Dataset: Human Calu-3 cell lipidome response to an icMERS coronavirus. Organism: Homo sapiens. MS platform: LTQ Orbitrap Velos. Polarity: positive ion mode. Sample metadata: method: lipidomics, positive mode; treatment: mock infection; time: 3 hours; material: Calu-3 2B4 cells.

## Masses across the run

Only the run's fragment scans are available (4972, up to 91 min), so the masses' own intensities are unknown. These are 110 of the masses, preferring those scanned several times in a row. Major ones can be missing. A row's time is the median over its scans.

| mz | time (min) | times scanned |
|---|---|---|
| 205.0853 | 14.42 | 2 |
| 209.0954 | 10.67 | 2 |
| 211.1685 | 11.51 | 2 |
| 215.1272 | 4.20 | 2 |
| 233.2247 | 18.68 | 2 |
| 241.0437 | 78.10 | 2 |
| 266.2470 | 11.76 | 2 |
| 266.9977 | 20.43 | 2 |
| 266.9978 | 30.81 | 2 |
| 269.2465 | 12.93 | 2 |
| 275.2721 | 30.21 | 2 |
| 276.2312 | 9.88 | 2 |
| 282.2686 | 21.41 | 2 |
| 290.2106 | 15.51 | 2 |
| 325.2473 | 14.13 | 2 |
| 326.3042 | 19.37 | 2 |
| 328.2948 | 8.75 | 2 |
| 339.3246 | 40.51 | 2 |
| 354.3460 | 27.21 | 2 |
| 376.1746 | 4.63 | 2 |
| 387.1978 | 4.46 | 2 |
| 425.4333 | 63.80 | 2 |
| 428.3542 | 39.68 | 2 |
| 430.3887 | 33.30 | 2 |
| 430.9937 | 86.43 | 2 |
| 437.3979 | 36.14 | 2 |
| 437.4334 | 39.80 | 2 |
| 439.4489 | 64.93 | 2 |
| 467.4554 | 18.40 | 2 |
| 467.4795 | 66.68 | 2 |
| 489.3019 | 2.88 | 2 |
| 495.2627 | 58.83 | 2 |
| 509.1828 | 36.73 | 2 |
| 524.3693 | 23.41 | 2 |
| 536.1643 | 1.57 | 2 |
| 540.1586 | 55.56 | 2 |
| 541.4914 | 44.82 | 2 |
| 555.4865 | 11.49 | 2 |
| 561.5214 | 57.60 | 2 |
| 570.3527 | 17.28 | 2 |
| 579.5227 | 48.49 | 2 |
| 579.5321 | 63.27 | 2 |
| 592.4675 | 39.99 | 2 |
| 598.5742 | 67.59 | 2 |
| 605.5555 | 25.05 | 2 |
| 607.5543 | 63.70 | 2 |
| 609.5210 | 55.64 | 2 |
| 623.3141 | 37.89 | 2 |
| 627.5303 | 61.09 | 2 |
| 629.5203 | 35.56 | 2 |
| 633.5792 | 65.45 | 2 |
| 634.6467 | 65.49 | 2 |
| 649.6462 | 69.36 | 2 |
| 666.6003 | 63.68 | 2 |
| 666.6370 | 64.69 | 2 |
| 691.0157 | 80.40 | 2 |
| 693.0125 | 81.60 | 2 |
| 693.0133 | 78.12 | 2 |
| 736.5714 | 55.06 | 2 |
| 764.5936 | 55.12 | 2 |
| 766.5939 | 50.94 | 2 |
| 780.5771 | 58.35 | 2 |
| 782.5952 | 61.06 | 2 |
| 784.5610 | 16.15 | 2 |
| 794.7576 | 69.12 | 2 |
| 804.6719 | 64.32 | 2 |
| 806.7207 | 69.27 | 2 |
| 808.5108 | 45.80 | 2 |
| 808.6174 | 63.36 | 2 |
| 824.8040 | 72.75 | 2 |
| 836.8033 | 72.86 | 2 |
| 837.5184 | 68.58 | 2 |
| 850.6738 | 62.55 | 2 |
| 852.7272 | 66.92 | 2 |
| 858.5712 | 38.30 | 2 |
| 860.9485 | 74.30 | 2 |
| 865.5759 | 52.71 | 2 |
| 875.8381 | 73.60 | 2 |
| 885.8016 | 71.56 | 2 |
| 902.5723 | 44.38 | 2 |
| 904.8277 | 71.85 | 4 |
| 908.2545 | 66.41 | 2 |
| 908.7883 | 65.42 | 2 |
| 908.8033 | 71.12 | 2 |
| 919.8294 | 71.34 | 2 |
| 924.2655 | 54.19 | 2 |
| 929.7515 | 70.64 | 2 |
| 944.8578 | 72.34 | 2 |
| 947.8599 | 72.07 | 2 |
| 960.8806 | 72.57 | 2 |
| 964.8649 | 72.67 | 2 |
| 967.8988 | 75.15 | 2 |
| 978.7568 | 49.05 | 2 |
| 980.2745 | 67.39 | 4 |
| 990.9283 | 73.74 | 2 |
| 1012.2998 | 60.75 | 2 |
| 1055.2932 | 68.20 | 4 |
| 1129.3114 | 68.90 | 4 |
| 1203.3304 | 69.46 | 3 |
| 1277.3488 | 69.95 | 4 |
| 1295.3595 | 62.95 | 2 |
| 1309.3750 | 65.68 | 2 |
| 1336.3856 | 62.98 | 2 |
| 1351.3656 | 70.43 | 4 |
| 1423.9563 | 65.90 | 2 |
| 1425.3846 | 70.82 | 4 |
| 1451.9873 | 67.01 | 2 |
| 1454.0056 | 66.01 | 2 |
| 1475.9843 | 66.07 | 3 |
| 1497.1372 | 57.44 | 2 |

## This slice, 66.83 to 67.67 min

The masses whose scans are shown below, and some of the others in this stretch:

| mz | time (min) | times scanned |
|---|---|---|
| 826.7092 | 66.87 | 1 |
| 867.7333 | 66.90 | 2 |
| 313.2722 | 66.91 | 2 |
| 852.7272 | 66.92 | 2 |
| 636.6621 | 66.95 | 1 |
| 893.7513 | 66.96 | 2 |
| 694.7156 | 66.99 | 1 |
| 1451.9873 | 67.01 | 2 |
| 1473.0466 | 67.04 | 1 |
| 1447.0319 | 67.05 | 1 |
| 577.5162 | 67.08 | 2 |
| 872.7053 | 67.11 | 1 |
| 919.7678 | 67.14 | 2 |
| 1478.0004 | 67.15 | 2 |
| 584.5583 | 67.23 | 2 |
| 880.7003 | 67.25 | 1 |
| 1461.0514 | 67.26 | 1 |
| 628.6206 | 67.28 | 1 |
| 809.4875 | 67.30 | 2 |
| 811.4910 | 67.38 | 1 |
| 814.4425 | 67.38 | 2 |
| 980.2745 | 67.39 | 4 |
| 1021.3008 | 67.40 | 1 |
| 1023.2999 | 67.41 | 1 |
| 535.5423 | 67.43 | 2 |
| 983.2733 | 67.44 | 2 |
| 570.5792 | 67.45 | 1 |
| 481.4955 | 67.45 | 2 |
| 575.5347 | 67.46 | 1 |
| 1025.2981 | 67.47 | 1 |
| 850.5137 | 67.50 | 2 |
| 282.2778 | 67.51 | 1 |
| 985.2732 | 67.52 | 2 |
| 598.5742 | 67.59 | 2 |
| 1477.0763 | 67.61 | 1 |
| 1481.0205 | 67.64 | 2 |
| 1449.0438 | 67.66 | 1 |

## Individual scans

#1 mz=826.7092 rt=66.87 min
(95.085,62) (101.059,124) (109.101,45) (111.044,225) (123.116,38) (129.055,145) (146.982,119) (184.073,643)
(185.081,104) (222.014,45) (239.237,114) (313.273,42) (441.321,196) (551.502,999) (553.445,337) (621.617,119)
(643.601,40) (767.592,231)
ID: Fragments with one fitting formula: 129.055 C6H9O3+, 111.044 C6H7O2+, 101.059 C5H9O2+, 95.085 C7H11+.

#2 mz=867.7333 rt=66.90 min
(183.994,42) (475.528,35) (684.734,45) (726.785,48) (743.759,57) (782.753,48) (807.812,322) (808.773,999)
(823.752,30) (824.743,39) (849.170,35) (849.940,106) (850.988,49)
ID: Tentative composition C51H99N2O8+. Another ion of the same compound would help confirm this. Much of the strong signal is not assigned to this ion.

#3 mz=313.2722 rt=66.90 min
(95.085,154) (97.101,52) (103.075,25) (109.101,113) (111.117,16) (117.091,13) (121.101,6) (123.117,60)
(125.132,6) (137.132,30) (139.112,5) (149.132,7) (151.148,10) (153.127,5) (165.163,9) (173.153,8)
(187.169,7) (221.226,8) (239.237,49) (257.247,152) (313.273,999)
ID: Composition C19H37O3+; not identified further.
Peaks: 95.085 C7H11+; 97.101 C7H13+; 103.075 C5H11O2+; 109.101 C8H13+; 111.117 C8H15+; 117.091 C6H13O2+; 123.117 C9H15+; 137.132 C10H17+; 149.132 C11H17+; 151.148 C11H19+; 165.163 C12H21+; 173.153 C10H21O2+; 187.169 C11H23O2+; 221.226 C16H29+; 239.237 C16H31O+; 257.247 C16H33O2+; 313.273 precursor

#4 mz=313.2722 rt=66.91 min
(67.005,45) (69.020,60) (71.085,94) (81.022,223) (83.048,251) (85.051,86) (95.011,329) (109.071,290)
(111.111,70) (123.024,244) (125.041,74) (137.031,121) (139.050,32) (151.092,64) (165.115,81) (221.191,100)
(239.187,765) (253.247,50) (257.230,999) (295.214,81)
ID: Composition C19H37O3+; not identified further. A better scan would help confirm this. Much of the strong signal is not assigned to this ion.

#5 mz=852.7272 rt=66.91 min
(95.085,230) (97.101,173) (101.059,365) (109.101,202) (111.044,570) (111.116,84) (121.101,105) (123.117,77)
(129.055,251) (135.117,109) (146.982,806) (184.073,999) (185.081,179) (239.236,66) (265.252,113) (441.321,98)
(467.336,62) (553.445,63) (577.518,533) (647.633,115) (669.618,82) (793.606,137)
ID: Fragments with one fitting formula: 135.117 C10H15+, 129.055 C6H9O3+, 123.117 C9H15+, 121.101 C9H13+, 111.116 C8H15+, 111.044 C6H7O2+, 109.101 C8H13+, 101.059 C5H9O2+, 97.101 C7H13+, 95.085 C7H11+.

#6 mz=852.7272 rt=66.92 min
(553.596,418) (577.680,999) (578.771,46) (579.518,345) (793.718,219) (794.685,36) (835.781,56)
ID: Tentative composition C51H98NO8+. A better scan would help confirm this.

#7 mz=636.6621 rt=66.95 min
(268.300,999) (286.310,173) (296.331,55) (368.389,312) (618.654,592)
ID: Tentatively N-[(2S,3R)-3-hydroxyoctadecan-2-yl]tetracosanamide, CCCCCCCCCCCCCCCCCCCCCCCC(=O)NC(C)C(O)CCCCCCCCCCCCCCC or a related isomer (C42H85NO2, [M+H]+).
Peaks: 268.300 C18H38N+; 286.310 C18H40NO+; 296.331 C20H42N+; 368.389 C24H50NO+; 618.654 C42H84NO+

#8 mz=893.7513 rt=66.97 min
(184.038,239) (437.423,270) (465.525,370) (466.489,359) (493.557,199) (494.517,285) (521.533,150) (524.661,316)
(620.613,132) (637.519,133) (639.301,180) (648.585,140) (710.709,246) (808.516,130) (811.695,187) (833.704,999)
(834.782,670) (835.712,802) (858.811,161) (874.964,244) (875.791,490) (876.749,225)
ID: Tentative composition C53H101N2O8+. Another ion of the same compound would help confirm this.

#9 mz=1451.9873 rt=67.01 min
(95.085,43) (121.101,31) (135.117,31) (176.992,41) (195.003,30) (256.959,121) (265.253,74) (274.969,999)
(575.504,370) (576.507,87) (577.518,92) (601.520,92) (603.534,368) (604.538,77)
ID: Likely formula C79H146O17P2 ([M+Na]+, ion C79H146NaO17P2+).
Peaks: 95.085 C7H11+; 176.992 C3H7NaO5P+; 256.959 C3H8NaO8P2+; 265.253 C18H33O+; 274.969 C3H10NaO9P2+

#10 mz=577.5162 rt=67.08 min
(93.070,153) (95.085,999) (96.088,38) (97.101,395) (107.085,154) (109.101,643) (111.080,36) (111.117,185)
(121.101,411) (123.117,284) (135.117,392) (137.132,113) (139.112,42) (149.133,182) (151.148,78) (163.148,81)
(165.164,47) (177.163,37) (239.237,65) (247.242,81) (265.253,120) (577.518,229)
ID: Composition C37H69O4+; not identified further. Class: Glycerolipids.
Peaks: 93.070 C7H9+; 95.085 C7H11+; 97.101 C7H13+; 107.085 C8H11+; 109.101 C8H13+; 111.117 C8H15+; 121.101 C9H13+; 123.117 C9H15+; 135.117 C10H15+; 137.132 C10H17+; 139.112 C9H15O+; 149.133 C11H17+; 151.148 C11H19+; 163.148 C12H19+; 165.164 C12H21+; 239.237 C16H31O+; 247.242 C18H31+; 265.253 C18H33O+; 577.518 precursor

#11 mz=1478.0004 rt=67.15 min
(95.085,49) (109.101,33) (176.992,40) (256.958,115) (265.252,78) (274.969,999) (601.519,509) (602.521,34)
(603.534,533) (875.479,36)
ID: Tentatively the lipid CL 72:5 (C81H148O17P2, [M+Na]+).
Peaks: 95.085 C7H11+; 176.992 C3H7NaO5P+; 256.958 C3H8NaO8P2+; 265.252 C18H33O+; 274.969 C3H10NaO9P2+

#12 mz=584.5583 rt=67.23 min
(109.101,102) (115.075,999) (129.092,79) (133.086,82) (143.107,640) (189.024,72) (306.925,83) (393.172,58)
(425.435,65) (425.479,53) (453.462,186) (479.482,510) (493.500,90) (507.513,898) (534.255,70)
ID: Tentative composition C36H74NO4+.
Peaks: 109.101 C8H13+; 115.075 C6H11O2+; 129.092 C7H13O2+; 143.107 C8H15O2+; 425.435 C28H57O2+; 479.482 C32H63O2+; 507.513 C34H67O2+

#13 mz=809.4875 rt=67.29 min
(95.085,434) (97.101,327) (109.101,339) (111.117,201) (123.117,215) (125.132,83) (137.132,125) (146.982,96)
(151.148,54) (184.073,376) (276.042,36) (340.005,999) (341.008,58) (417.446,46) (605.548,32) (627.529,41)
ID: Fragments with one fitting formula: 151.148 C11H19+, 137.132 C10H17+, 125.132 C9H17+, 123.117 C9H15+, 111.117 C8H15+, 109.101 C8H13+, 97.101 C7H13+, 95.085 C7H11+.

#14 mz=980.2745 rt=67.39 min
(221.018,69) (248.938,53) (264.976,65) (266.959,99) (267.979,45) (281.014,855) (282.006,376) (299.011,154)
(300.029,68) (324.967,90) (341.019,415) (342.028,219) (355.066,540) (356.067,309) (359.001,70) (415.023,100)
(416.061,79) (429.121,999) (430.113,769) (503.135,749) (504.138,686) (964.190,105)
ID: Likely siloxane background ion. A better scan would help confirm this.

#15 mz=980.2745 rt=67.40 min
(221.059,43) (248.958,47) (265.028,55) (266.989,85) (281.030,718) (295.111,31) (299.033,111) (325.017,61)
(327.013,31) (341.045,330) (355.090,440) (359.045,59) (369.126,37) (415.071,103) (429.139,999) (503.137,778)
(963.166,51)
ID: Likely siloxane background ion. A better scan would help confirm this.

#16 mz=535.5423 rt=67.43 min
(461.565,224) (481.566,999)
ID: Likely inorganic or metal-containing ion.

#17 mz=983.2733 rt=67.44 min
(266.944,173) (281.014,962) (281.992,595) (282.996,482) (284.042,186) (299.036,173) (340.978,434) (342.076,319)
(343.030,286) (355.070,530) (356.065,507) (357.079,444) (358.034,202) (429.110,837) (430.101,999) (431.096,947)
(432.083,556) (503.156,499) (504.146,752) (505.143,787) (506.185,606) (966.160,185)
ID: Likely siloxane background ion. A better scan would help confirm this.

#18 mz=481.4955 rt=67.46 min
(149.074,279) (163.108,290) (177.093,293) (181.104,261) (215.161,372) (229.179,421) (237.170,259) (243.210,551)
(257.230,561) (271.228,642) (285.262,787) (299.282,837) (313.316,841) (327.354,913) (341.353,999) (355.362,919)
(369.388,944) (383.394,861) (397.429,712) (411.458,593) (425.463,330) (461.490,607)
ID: Tentative composition C32H65O2+. A better scan would help confirm this. Much of the strong signal is not assigned to this ion.

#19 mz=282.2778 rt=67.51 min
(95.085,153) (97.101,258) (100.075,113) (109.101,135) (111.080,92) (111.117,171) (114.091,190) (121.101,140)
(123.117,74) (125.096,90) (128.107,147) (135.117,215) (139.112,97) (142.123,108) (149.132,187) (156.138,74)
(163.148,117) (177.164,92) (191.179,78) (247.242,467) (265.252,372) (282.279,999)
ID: C18H35NO, seen as [M+H]+: FA 18:1 amide.
Peaks: 95.085 C7H11+; 97.101 C7H13+; 100.075 C5H10NO+; 109.101 C8H13+; 111.080 C7H11O+; 111.117 C8H15+; 114.091 C6H12NO+; 121.101 C9H13+; 123.117 C9H15+; 125.096 C8H13O+; 128.107 C7H14NO+; 135.117 C10H15+; 139.112 C9H15O+; 142.123 C8H16NO+; 149.132 C11H17+; 156.138 C9H18NO+; 247.242 C18H31+; 265.252 C18H33O+; 282.279 precursor

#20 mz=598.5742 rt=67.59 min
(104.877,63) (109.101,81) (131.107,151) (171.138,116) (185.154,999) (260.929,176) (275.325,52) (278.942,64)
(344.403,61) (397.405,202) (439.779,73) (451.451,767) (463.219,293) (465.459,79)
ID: Tentative composition C37H76NO4+.
Peaks: 109.101 C8H13+; 131.107 C7H15O2+; 171.138 C10H19O2+; 185.154 C11H21O2+; 397.405 C26H53O2+; 451.451 C30H59O2+

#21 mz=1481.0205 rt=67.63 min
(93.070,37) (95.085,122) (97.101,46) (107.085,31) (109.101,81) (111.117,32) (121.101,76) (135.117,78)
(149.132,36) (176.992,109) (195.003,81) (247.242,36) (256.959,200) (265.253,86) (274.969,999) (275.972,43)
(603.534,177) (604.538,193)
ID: Tentative composition C81H150NaO17P2+. Class: Glycerophospholipids. What was isolated is the M+1 isotope of that ion.

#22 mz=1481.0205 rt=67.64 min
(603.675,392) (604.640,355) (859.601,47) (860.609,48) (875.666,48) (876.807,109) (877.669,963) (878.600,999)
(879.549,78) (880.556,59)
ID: Tentative composition C81H150NaO17P2+. What was isolated is the M+1 isotope of that ion.

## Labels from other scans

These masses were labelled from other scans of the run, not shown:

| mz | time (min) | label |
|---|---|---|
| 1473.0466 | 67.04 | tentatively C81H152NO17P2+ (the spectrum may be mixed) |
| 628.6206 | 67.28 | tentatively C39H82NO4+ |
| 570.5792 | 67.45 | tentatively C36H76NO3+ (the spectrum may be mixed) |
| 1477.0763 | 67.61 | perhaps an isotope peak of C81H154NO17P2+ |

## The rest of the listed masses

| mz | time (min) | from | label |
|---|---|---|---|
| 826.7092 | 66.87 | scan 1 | unknown |
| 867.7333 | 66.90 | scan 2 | tentatively C51H99N2O8+ (the spectrum may be mixed) |
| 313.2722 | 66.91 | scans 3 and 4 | C19H37O3+ |
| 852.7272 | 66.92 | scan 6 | tentatively C51H98NO8+ |
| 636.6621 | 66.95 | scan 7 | tentatively N-[(2S,3R)-3-hydroxyoctadecan-2-yl]tetracosanamide or an isomer, C42H85NO2 [M+H]+ |
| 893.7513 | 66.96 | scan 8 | tentatively C53H101N2O8+ |
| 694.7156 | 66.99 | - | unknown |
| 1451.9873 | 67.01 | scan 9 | probably C79H146O17P2 [M+Na]+ |
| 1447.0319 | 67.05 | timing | probably [M+NH4]+ of the molecule that gives 1451.9873 (C79H146O17P2) |
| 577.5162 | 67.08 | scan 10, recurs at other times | C37H69O4+ (perhaps background, or a peak's tail) |
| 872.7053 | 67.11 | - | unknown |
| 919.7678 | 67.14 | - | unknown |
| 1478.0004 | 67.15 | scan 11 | tentatively CL 72:5, C81H148O17P2 [M+Na]+ |
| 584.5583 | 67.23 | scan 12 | tentatively C36H74NO4+ |
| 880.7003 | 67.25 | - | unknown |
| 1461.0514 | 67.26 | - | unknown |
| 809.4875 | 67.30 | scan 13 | unknown |
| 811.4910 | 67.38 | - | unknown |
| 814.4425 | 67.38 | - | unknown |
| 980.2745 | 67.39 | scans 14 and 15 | probably a siloxane background ion |
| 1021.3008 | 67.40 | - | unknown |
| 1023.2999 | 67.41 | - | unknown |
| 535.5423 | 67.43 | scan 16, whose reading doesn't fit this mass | unknown |
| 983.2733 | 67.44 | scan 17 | probably a siloxane background ion |
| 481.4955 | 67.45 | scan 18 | tentatively C32H65O2+ (the spectrum may be mixed) |
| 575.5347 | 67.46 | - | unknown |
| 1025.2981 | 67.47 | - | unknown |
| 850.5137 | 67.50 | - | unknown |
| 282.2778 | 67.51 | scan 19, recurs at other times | putatively FA 18:1 amide, C18H35NO [M+H]+, usually a lab contaminant (perhaps background, or a peak's tail) |
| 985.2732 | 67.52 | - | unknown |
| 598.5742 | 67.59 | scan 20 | tentatively C37H76NO4+ |
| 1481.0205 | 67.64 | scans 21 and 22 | perhaps an isotope peak of C81H150NaO17P2+ |
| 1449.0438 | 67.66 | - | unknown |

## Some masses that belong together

- At 67.01 min, 2 masses probably come from one molecule, C79H146O17P2: 1451.9873 [M+Na]+ and 1447.0319 [M+NH4]+.